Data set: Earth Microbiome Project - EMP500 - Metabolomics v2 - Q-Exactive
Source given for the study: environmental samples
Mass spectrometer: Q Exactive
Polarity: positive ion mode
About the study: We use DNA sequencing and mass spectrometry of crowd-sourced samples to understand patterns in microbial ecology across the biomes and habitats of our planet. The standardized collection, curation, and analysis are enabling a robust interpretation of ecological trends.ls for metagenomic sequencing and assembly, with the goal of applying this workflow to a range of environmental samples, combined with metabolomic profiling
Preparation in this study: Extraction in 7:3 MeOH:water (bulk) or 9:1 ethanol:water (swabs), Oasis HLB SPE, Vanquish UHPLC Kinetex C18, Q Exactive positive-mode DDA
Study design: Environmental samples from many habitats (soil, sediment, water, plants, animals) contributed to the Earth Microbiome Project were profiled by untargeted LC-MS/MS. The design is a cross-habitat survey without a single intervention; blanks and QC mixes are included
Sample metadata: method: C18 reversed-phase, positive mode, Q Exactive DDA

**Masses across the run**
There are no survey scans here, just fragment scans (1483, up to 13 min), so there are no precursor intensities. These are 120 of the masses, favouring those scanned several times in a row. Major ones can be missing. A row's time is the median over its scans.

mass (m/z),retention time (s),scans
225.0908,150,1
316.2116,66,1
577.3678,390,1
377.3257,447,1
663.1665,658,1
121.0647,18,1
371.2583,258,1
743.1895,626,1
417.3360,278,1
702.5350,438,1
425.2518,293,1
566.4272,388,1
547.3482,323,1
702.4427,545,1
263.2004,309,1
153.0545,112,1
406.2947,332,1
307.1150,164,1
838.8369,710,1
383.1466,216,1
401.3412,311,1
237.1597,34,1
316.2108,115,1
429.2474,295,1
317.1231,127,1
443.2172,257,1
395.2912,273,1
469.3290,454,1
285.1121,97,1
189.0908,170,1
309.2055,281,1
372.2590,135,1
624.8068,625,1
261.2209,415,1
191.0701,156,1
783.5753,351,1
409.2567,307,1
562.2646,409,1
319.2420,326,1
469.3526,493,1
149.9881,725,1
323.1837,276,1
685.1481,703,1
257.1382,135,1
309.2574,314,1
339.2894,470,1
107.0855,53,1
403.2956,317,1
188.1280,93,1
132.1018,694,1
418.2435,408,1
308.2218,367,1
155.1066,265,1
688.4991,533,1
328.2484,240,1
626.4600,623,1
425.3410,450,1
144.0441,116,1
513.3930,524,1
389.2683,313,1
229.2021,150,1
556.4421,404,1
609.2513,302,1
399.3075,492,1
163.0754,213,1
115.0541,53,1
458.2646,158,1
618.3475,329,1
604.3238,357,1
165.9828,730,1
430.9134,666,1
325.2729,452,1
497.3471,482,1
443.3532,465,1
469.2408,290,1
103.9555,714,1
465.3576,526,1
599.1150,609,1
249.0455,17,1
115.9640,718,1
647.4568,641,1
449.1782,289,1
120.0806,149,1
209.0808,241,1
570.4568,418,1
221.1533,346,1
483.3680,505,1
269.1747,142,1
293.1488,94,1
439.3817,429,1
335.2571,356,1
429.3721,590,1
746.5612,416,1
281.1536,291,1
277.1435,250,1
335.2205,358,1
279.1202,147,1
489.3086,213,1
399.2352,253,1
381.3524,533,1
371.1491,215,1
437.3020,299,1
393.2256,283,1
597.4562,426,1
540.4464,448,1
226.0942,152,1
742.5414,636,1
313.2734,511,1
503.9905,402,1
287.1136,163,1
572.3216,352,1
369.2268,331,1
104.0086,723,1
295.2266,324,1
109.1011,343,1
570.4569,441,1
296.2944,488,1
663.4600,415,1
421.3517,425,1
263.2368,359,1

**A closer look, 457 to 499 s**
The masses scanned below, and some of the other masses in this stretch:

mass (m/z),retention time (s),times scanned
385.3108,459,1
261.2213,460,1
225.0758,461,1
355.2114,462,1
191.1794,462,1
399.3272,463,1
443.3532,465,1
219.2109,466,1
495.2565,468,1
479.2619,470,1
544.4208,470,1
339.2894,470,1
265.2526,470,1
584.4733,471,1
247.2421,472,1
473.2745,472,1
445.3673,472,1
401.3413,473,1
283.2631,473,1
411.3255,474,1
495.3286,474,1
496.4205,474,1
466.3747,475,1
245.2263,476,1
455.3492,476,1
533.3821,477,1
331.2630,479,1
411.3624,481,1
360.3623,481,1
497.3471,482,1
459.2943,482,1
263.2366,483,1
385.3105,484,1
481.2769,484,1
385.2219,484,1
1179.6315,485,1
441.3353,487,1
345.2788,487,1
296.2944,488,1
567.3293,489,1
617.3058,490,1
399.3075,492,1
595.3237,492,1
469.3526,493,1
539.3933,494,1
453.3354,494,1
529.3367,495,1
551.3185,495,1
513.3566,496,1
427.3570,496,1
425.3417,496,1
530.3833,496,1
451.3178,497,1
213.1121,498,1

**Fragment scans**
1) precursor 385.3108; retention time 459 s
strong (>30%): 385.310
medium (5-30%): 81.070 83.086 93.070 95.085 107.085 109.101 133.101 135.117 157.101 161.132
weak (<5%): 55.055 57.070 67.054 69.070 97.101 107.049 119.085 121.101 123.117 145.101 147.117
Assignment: Best ion formula, uncertain: C26H41O2+. (p = 0.80).
Assigned peaks: 55.055: C4H7+ | 57.070: C4H9+ | 67.054: C5H7+ | 69.070: C5H9+ | 81.070: C6H9+ | 83.086: C6H11+ | 93.070: C7H9+ | 95.085: C7H11+ | 97.101: C7H13+ | 107.049: C7H7O+ | 107.085: C8H11+ | 109.101: C8H13+ | 119.085: C9H11+ | 121.101: C9H13+ | 123.117: C9H15+ | 133.101: C10H13+ | 135.117: C10H15+ | 145.101: C11H13+ | 147.117: C11H15+ | 157.101: C12H13+ | 161.132: C12H17+ | 385.310: precursor

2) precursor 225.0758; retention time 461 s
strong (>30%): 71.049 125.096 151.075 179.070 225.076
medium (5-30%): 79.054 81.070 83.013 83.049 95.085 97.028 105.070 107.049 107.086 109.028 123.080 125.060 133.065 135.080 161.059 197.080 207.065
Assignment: Ion formula C11H13O5+; adduct and structure open. (p = 1.00).
Assigned peaks: 71.049: C4H7O+ | 79.054: C6H7+ | 81.070: C6H9+ | 83.013: C4H3O2+ | 83.049: C5H7O+ | 95.085: C7H11+ | 97.028: C5H5O2+ | 105.070: C8H9+ | 107.049: C7H7O+ | 107.086: C8H11+ | 109.028: C6H5O2+ | 123.080: C8H11O+ | 125.060: C7H9O2+ | 125.096: C8H13O+ loss of C3O4 | 133.065: C9H9O+ loss of C2H4O4 | 135.080: C9H11O+ loss of C2H2O4 | 151.075: C9H11O2+ loss of C2H2O3 | 161.059: C10H9O2+ loss of CH2O2 + H2O | 179.070: C10H11O3+ loss of CH2O2 | 197.080: C10H13O4+ loss of CO | 207.065: C11H11O4+ loss of H2O | 225.076: precursor

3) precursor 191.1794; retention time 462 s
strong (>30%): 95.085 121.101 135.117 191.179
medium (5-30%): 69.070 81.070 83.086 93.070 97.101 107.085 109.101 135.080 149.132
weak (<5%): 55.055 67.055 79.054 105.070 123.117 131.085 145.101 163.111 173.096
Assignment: Ion formula C14H23+; adduct and structure open. (p = 1.00).
Assigned peaks: 55.055: C4H7+ | 67.055: C5H7+ | 69.070: C5H9+ | 79.054: C6H7+ | 81.070: C6H9+ | 83.086: C6H11+ | 93.070: C7H9+ loss of C7H14 | 95.085: C7H11+ loss of C7H12 | 97.101: C7H13+ loss of C7H10 | 105.070: C8H9+ loss of C6H14 | 107.085: C8H11+ loss of C6H12 | 109.101: C8H13+ loss of C6H10 | 121.101: C9H13+ loss of C5H10 | 123.117: C9H15+ loss of C5H8 | 135.117: C10H15+ loss of C4H8 | 149.132: C11H17+ loss of C3H6 | 191.179: precursor

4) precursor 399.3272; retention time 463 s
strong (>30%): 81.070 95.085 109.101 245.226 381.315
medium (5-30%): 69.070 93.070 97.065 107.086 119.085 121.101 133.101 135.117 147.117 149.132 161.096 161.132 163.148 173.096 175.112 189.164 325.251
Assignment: Ion formula C27H43O2+; adduct and structure open. (p = 1.00). Likely class: Steroids and steroid derivatives.
Assigned peaks: 69.070: C5H9+ | 81.070: C6H9+ | 93.070: C7H9+ | 95.085: C7H11+ | 97.065: C6H9O+ | 107.086: C8H11+ | 109.101: C8H13+ | 119.085: C9H11+ | 121.101: C9H13+ | 133.101: C10H13+ | 135.117: C10H15+ | 147.117: C11H15+ | 149.132: C11H17+ | 161.096: C11H13O+ | 161.132: C12H17+ | 163.148: C12H19+ | 173.096: C12H13O+ | 175.112: C12H15O+ | 189.164: C14H21+ | 245.226: C18H29+ | 325.251: C23H33O+ loss of C4H10O | 381.315: C27H41O+ loss of H2O
Structure candidates, most likely first: CC(CCCC(C)(C)O)C1CCC2C3CC=C4CC(=O)C=CC4(C)C3CCC12C as [M+H]+, p=29% | CC(C)C(O)CCC(C)C1CCC2C3C=CC4=CC(=O)CCC4(C)C3CCC12C as [M+H]+, p=11% | 9,10-seco-5,7,10(19),22-cholestatetraene-1,3-diol, C=C1C(=CC=C2CCCC3(C)C2CCC3C(C)C=CCC(C)C)CC(O)CC1O as [M+H]+, p=6% | C=C(C)CCCC(C)C1CCC2C3C(O)CC4=CC(=O)CCC4(C)C3CCC12C as [M+H]+, p=3% | 7alpha,24-dihydroxycholest-4-en-3-one, CC(C)C(O)CCC(C)C1CCC2C3C(O)CC4=CC(=O)CCC4(C)C3CCC12C as [M+H-H2O]+, p=3% | not listed, p=48%

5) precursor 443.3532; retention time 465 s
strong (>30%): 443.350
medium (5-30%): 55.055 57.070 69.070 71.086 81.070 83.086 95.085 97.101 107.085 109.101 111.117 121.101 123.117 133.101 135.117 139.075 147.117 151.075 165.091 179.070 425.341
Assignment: Ion formula C29H47O3+; adduct and structure open. (p = 0.99).
Assigned peaks: 55.055: C4H7+ | 57.070: C4H9+ | 69.070: C5H9+ | 71.086: C5H11+ | 81.070: C6H9+ | 83.086: C6H11+ | 95.085: C7H11+ | 97.101: C7H13+ | 107.085: C8H11+ | 109.101: C8H13+ | 111.117: C8H15+ | 121.101: C9H13+ | 123.117: C9H15+ | 133.101: C10H13+ | 135.117: C10H15+ | 139.075: C8H11O2+ | 147.117: C11H15+ | 151.075: C9H11O2+ | 165.091: C10H13O2+ | 179.070: C10H11O3+ | 425.341: C29H45O2+ loss of H2O | 443.350: precursor

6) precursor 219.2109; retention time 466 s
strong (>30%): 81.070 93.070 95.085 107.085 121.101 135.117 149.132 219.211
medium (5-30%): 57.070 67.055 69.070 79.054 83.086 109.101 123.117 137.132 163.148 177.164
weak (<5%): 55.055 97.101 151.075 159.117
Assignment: Ion formula C16H27+; adduct and structure open. (p = 1.00).
Assigned peaks: 55.055: C4H7+ | 57.070: C4H9+ | 67.055: C5H7+ | 69.070: C5H9+ | 79.054: C6H7+ | 81.070: C6H9+ | 83.086: C6H11+ | 93.070: C7H9+ | 95.085: C7H11+ | 97.101: C7H13+ | 107.085: C8H11+ | 109.101: C8H13+ | 121.101: C9H13+ loss of C7H14 | 123.117: C9H15+ loss of C7H12 | 135.117: C10H15+ loss of C6H12 | 137.132: C10H17+ loss of C6H10 | 149.132: C11H17+ loss of C5H10 | 163.148: C12H19+ loss of C4H8 | 177.164: C13H21+ loss of C3H6 | 219.211: precursor

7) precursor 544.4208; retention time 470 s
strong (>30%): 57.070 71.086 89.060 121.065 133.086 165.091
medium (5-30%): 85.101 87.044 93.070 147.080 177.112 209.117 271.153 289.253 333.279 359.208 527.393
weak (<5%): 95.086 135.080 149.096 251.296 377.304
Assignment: Likely formula C30H54O7 ([M+NH4]+, ion C30H58NO7+). (p = 0.99).
Assigned peaks: 57.070: C4H9+ | 71.086: C5H11+ | 85.101: C6H13+ | 87.044: C4H7O2+ | 93.070: C7H9+ | 95.086: C7H11+ | 121.065: C8H9O+ | 135.080: C9H11O+ | 147.080: C10H11O+ | 149.096: C10H13O+ | 165.091: C10H13O2+ | 209.117: C12H17O3+ | 289.253: C20H33O+ | 527.393: C30H55O7+ loss of NH3

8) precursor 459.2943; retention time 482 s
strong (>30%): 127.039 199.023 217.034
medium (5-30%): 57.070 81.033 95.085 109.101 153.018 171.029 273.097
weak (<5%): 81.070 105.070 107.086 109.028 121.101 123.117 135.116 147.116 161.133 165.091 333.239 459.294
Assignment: Likely formula C24H42O8 ([M+H]+, ion C24H43O8+). (p = 0.94). Likely class: Carboxylic acids and derivatives.
Assigned peaks: 57.070: C4H9+ | 81.033: C5H5O+ | 95.085: C7H11+ | 109.101: C8H13+ | 121.101: C9H13+ | 127.039: C6H7O3+ | 153.018: C7H5O4+ | 171.029: C7H7O5+ | 199.023: C8H7O6+ | 217.034: C8H9O7+ | 273.097: C12H17O7+ | 459.294: precursor
Structure candidates for C24H42O8 [M+H]+, most likely first: tetrabutyl butane-1,2,3,4-tetracarboxylate, CCCCOC(=O)CC(C(=O)OCCCC)C(CC(=O)OCCCC)C(=O)OCCCC, p=37% | tetrakis(2-methylpropyl) butane-1,2,3,4-tetracarboxylate, CC(C)COC(=O)CC(C(=O)OCC(C)C)C(CC(=O)OCC(C)C)C(=O)OCC(C)C, p=13% | tetrabutan-2-yl butane-1,2,3,4-tetracarboxylate, CCC(C)OC(=O)CC(C(=O)OC(C)CC)C(CC(=O)OC(C)CC)C(=O)OC(C)CC, p=4% | tetratert-butyl butane-1,2,3,4-tetracarboxylate, CC(C)(C)OC(=O)CC(C(=O)OC(C)(C)C)C(CC(=O)OC(C)(C)C)C(=O)OC(C)(C)C, p=3% | not listed, p=43%

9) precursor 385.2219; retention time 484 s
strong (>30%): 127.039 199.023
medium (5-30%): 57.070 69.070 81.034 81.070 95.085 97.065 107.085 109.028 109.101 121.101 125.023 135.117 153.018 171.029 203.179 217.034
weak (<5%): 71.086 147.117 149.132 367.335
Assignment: Ion formula C20H33O7+; adduct and structure open. (p = 0.97).
Assigned peaks: 57.070: C4H9+ | 69.070: C5H9+ | 71.086: C5H11+ | 81.034: C5H5O+ | 81.070: C6H9+ | 95.085: C7H11+ | 97.065: C6H9O+ | 107.085: C8H11+ | 109.028: C6H5O2+ | 109.101: C8H13+ | 121.101: C9H13+ | 125.023: C6H5O3+ | 127.039: C6H7O3+ | 135.117: C10H15+ | 147.117: C11H15+ | 149.132: C11H17+ | 153.018: C7H5O4+ | 171.029: C7H7O5+ | 199.023: C8H7O6+ | 203.179: C15H23+ | 217.034: C8H9O7+

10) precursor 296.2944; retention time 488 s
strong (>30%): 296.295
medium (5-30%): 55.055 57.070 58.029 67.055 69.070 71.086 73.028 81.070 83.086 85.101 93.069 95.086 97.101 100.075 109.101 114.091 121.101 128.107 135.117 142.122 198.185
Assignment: A weak lead: FA 18:1 amide of methylamine, C19H37NO, [M+H]+. (p = 0.54).
Assigned peaks: 55.055: C4H7+ | 57.070: C4H9+ | 58.029: C2H4NO+ | 67.055: C5H7+ | 69.070: C5H9+ | 71.086: C5H11+ | 81.070: C6H9+ | 83.086: C6H11+ | 85.101: C6H13+ | 93.069: C7H9+ | 95.086: C7H11+ | 97.101: C7H13+ | 100.075: C5H10NO+ | 109.101: C8H13+ | 114.091: C6H12NO+ | 121.101: C9H13+ | 128.107: C7H14NO+ | 135.117: C10H15+ | 142.122: C8H16NO+ | 198.185: C12H24NO+ loss of C7H14 | 296.295: precursor

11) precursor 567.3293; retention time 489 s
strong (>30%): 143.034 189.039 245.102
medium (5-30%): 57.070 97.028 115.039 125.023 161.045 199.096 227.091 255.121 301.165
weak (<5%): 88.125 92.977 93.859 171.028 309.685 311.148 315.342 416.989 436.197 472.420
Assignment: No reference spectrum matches. Formula: undetermined. By mass alone: 143.034 C6H7O4+, 125.023 C6H5O3+, 115.039 C5H7O3+, 97.028 C5H5O2+, 57.070 C4H9+.

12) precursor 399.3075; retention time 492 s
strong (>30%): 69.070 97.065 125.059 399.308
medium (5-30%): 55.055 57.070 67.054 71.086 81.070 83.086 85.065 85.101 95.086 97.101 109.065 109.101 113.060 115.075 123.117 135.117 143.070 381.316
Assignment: Best ion formula, uncertain: C23H43O5+. (p = 0.74).
Assigned peaks: 55.055: C4H7+ | 57.070: C4H9+ | 67.054: C5H7+ | 69.070: C5H9+ | 71.086: C5H11+ | 81.070: C6H9+ | 83.086: C6H11+ | 85.065: C5H9O+ | 85.101: C6H13+ | 95.086: C7H11+ | 97.065: C6H9O+ | 97.101: C7H13+ | 109.065: C7H9O+ | 109.101: C8H13+ | 113.060: C6H9O2+ | 115.075: C6H11O2+ | 123.117: C9H15+ | 125.059: C7H9O2+ | 135.117: C10H15+ | 143.070: C7H11O3+ | 399.308: precursor

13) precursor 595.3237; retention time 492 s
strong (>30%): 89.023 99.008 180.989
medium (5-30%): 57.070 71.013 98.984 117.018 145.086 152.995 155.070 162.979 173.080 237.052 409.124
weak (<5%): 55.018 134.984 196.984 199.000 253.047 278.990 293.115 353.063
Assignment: Best ion formula, uncertain: C28H52O11P+. (p = 0.65).
Assigned peaks: 57.070: C4H9+ | 71.013: C3H3O2+ | 89.023: C3H5O3+ | 98.984: H4O4P+ | 99.008: C4H3O3+ | 117.018: C4H5O4+ | 145.086: C7H13O3+ | 152.995: C3H6O5P+ | 155.070: C8H11O3+ | 162.979: C4H4O5P+ | 173.080: C8H13O4+ | 180.989: C4H6O6P+ | 237.052: C8H14O6P+ | 253.047: C8H14O7P+ | 353.063: C12H18O10P+ | 409.124: C16H26O10P+

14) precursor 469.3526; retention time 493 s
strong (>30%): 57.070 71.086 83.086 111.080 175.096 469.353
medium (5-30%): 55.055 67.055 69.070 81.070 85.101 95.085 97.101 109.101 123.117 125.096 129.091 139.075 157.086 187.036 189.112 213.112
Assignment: Best ion formula, uncertain: C27H49O6+. (p = 0.88).
Assigned peaks: 55.055: C4H7+ | 57.070: C4H9+ | 67.055: C5H7+ | 69.070: C5H9+ | 71.086: C5H11+ | 81.070: C6H9+ | 83.086: C6H11+ | 85.101: C6H13+ | 95.085: C7H11+ | 97.101: C7H13+ | 109.101: C8H13+ | 111.080: C7H11O+ | 123.117: C9H15+ | 125.096: C8H13O+ | 129.091: C7H13O2+ | 139.075: C8H11O2+ | 157.086: C8H13O3+ | 175.096: C8H15O4+ | 189.112: C9H17O4+ | 213.112: C11H17O4+ | 469.353: precursor

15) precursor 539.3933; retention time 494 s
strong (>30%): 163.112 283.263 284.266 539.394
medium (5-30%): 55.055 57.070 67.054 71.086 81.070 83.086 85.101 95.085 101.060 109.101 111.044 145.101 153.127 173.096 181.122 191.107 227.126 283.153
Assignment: Ion formula C31H55O7+; adduct and structure open. This scan alone may not settle the call. (p = 0.91).
Assigned peaks: 55.055: C4H7+ | 57.070: C4H9+ | 67.054: C5H7+ | 71.086: C5H11+ | 81.070: C6H9+ | 83.086: C6H11+ | 85.101: C6H13+ | 95.085: C7H11+ | 101.060: C5H9O2+ | 109.101: C8H13+ | 111.044: C6H7O2+ | 145.101: C11H13+ | 153.127: C10H17O+ | 163.112: C11H15O+ | 173.096: C12H13O+ | 181.122: C11H17O2+ | 191.107: C12H15O2+ | 283.153: C15H23O5+ | 283.263: C18H35O2+ | 539.394: precursor

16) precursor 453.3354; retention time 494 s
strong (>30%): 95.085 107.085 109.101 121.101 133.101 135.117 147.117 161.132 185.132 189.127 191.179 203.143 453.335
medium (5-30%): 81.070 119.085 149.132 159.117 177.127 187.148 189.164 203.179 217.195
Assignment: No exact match. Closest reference: Trametenolic acid, CC(C)=CCCC(C(=O)O)C1CCC2(C)C3=C(CCC12C)C1(C)CCC(O)C(C)(C)C1CC3 ([M+H-H2O]+ 439.3571), shifted by +13.9793 (+O -H2). 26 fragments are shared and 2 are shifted. That gives C30H45O3+. Treat the relationship as a lead only.
Assigned peaks: 81.070: C6H9+ | 95.085: C7H11+ | 107.085: C8H11+ | 109.101: C8H13+ | 119.085: C9H11+ | 121.101: C9H13+ | 133.101: C10H13+ | 135.117: C10H15+ | 147.117: C11H15+ | 149.132: C11H17+ | 159.117: C12H15+ | 161.132: C12H17+ | 185.132: C14H17+ | 187.148: C14H19+ | 189.127: C13H17O+ | 189.164: C14H21+ | 191.179: C14H23+ | 203.143: C14H19O+ | 203.179: C15H23+ | 453.335: precursor

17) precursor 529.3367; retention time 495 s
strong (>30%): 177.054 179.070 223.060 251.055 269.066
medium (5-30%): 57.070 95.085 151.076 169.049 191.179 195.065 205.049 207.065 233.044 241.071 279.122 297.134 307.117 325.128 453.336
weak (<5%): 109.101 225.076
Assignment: Best ion formula, uncertain: C28H49O9+. Another ion of the same compound would help confirm this. (p = 0.69).
Assigned peaks: 57.070: C4H9+ | 95.085: C7H11+ | 151.076: C9H11O2+ | 169.049: C8H9O4+ | 177.054: C10H9O3+ | 179.070: C10H11O3+ | 191.179: C14H23+ | 195.065: C10H11O4+ | 205.049: C11H9O4+ | 207.065: C11H11O4+ | 223.060: C11H11O5+ | 233.044: C12H9O5+ | 241.071: C11H13O6+ | 251.055: C12H11O6+ | 269.066: C12H13O7+ | 279.122: C15H19O5+ | 297.134: C15H21O6+

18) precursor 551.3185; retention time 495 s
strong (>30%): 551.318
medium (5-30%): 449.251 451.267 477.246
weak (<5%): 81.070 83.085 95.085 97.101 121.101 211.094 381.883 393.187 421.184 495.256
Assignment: Likely formula C28H48O9 ([M+Na]+, ion C28H48NaO9+). Another ion of the same compound would help confirm this. (p = 0.79).
Assigned peaks: 83.085: C6H11+ | 95.085: C7H11+ | 211.094: C9H16NaO4+ | 393.187: C19H30NaO7+ | 421.184: C20H30NaO8+ | 449.251: C23H38NaO7+ | 451.267: C23H40NaO7+ | 477.246: C24H38NaO8+ loss of C4H10O | 495.256: C24H40NaO9+ loss of C4H8 | 551.318: precursor

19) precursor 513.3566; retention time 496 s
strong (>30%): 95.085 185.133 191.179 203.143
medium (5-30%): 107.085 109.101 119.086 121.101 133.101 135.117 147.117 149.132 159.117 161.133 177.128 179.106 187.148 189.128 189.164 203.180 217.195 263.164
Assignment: Likely formula C30H50O5 ([M+Na]+, ion C30H50NaO5+). This scan alone may not settle the call. (p = 0.72).
Assigned peaks: 95.085: C7H11+ | 107.085: C8H11+ | 109.101: C8H13+ | 119.086: C9H11+ | 121.101: C9H13+ | 133.101: C10H13+ | 135.117: C10H15+ | 147.117: C11H15+ | 149.132: C11H17+ | 159.117: C12H15+ | 161.133: C12H17+ | 177.128: C12H17O+ | 179.106: C11H15O2+ | 185.133: C14H17+ | 187.148: C14H19+ | 189.128: C13H17O+ | 189.164: C14H21+ | 191.179: C14H23+ | 203.143: C14H19O+ | 203.180: C15H23+ | 217.195: C16H25+ | 263.164: C16H23O3+

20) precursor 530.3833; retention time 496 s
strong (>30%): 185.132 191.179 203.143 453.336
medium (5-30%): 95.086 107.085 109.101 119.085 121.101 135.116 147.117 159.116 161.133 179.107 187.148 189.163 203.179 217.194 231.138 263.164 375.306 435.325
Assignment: Ion formula C32H52NO5+; adduct and structure open. (p = 0.98).
Assigned peaks: 95.086: C7H11+ | 107.085: C8H11+ | 109.101: C8H13+ | 119.085: C9H11+ | 121.101: C9H13+ | 135.116: C10H15+ | 147.117: C11H15+ | 159.116: C12H15+ | 161.133: C12H17+ | 179.107: C11H15O2+ | 185.132: C14H17+ | 187.148: C14H19+ | 189.163: C14H21+ | 191.179: C14H23+ | 203.143: C14H19O+ | 203.179: C15H23+ | 217.194: C16H25+ | 231.138: C15H19O2+ | 263.164: C16H23O3+ | 435.325: C30H43O2+ | 453.336: C30H45O3+ loss of C2H7NO2

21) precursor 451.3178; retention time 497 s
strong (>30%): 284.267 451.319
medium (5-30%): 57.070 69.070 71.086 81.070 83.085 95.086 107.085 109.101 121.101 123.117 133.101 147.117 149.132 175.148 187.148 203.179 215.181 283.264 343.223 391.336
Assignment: Likely formula C28H44O3 ([M+Na]+, ion C28H44NaO3+). Another ion of the same compound would help confirm this. (p = 0.75).
Assigned peaks: 57.070: C4H9+ | 69.070: C5H9+ | 71.086: C5H11+ | 81.070: C6H9+ | 83.085: C6H11+ | 95.086: C7H11+ | 107.085: C8H11+ | 109.101: C8H13+ | 121.101: C9H13+ | 123.117: C9H15+ | 133.101: C10H13+ | 147.117: C11H15+ | 149.132: C11H17+ | 175.148: C13H19+ | 187.148: C14H19+ | 203.179: C15H23+ | 283.264: C18H35O2+ | 451.319: precursor

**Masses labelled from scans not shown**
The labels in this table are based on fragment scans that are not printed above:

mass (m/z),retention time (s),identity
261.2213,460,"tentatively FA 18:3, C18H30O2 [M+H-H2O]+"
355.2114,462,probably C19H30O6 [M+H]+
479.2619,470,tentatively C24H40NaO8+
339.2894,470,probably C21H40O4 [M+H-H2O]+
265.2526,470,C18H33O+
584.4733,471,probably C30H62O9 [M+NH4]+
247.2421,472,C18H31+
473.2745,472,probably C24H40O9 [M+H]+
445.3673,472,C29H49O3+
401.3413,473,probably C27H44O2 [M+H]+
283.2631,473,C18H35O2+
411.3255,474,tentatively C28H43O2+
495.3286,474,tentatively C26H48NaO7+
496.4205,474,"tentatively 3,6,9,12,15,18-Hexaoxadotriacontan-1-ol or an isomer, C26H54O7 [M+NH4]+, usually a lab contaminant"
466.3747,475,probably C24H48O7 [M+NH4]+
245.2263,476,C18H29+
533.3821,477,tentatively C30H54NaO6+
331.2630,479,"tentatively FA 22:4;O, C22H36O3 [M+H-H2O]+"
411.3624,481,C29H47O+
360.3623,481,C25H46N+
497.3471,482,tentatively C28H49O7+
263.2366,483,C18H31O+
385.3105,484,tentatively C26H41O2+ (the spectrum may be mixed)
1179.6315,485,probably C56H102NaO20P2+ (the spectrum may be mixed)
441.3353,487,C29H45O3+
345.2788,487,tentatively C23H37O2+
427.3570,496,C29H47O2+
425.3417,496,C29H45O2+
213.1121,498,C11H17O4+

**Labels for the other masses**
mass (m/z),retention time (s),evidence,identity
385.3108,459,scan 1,tentatively C26H41O2+
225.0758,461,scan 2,C11H13O5+
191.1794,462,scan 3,C14H23+
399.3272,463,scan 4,C27H43O2+
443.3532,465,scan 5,C29H47O3+
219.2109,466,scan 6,C16H27+
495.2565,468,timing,probably [M+Na]+ of the molecule that gives 473.2745 (C24H40O9)
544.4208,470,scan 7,probably C30H54O7 [M+NH4]+
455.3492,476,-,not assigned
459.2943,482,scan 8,probably C24H42O8 [M+H]+
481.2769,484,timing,probably [M+Na]+ of the molecule that gives 459.2943 (C24H42O8)
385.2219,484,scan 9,C20H33O7+
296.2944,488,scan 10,"tentatively FA 18:1 amide of methylamine, C19H37NO [M+H]+"
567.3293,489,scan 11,not assigned
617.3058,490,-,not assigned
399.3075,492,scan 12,tentatively C23H43O5+
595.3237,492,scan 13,tentatively C28H52O11P+
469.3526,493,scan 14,tentatively C27H49O6+
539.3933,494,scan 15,probably C31H55O7+
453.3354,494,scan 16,C30H45O3+
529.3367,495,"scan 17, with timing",probably [M+H]+ of the molecule that gives 551.3185 (C28H48O9)
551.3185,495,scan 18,probably C28H48O9 [M+Na]+
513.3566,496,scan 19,probably C30H50O5 [M+Na]+
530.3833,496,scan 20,C32H52NO5+
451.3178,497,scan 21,probably C28H44O3 [M+Na]+

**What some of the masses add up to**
- At 472 s, 2 masses probably come from one molecule, C24H40O9: 473.2745 [M+H]+ and 495.2565 [M+Na]+.
- At 482 s, 2 masses probably come from one molecule, C24H42O8: 459.2943 [M+H]+ and 481.2769 [M+Na]+.
- At 495 s, 2 masses probably come from one molecule, C28H48O9: 551.3185 [M+Na]+ and 529.3367 [M+H]+.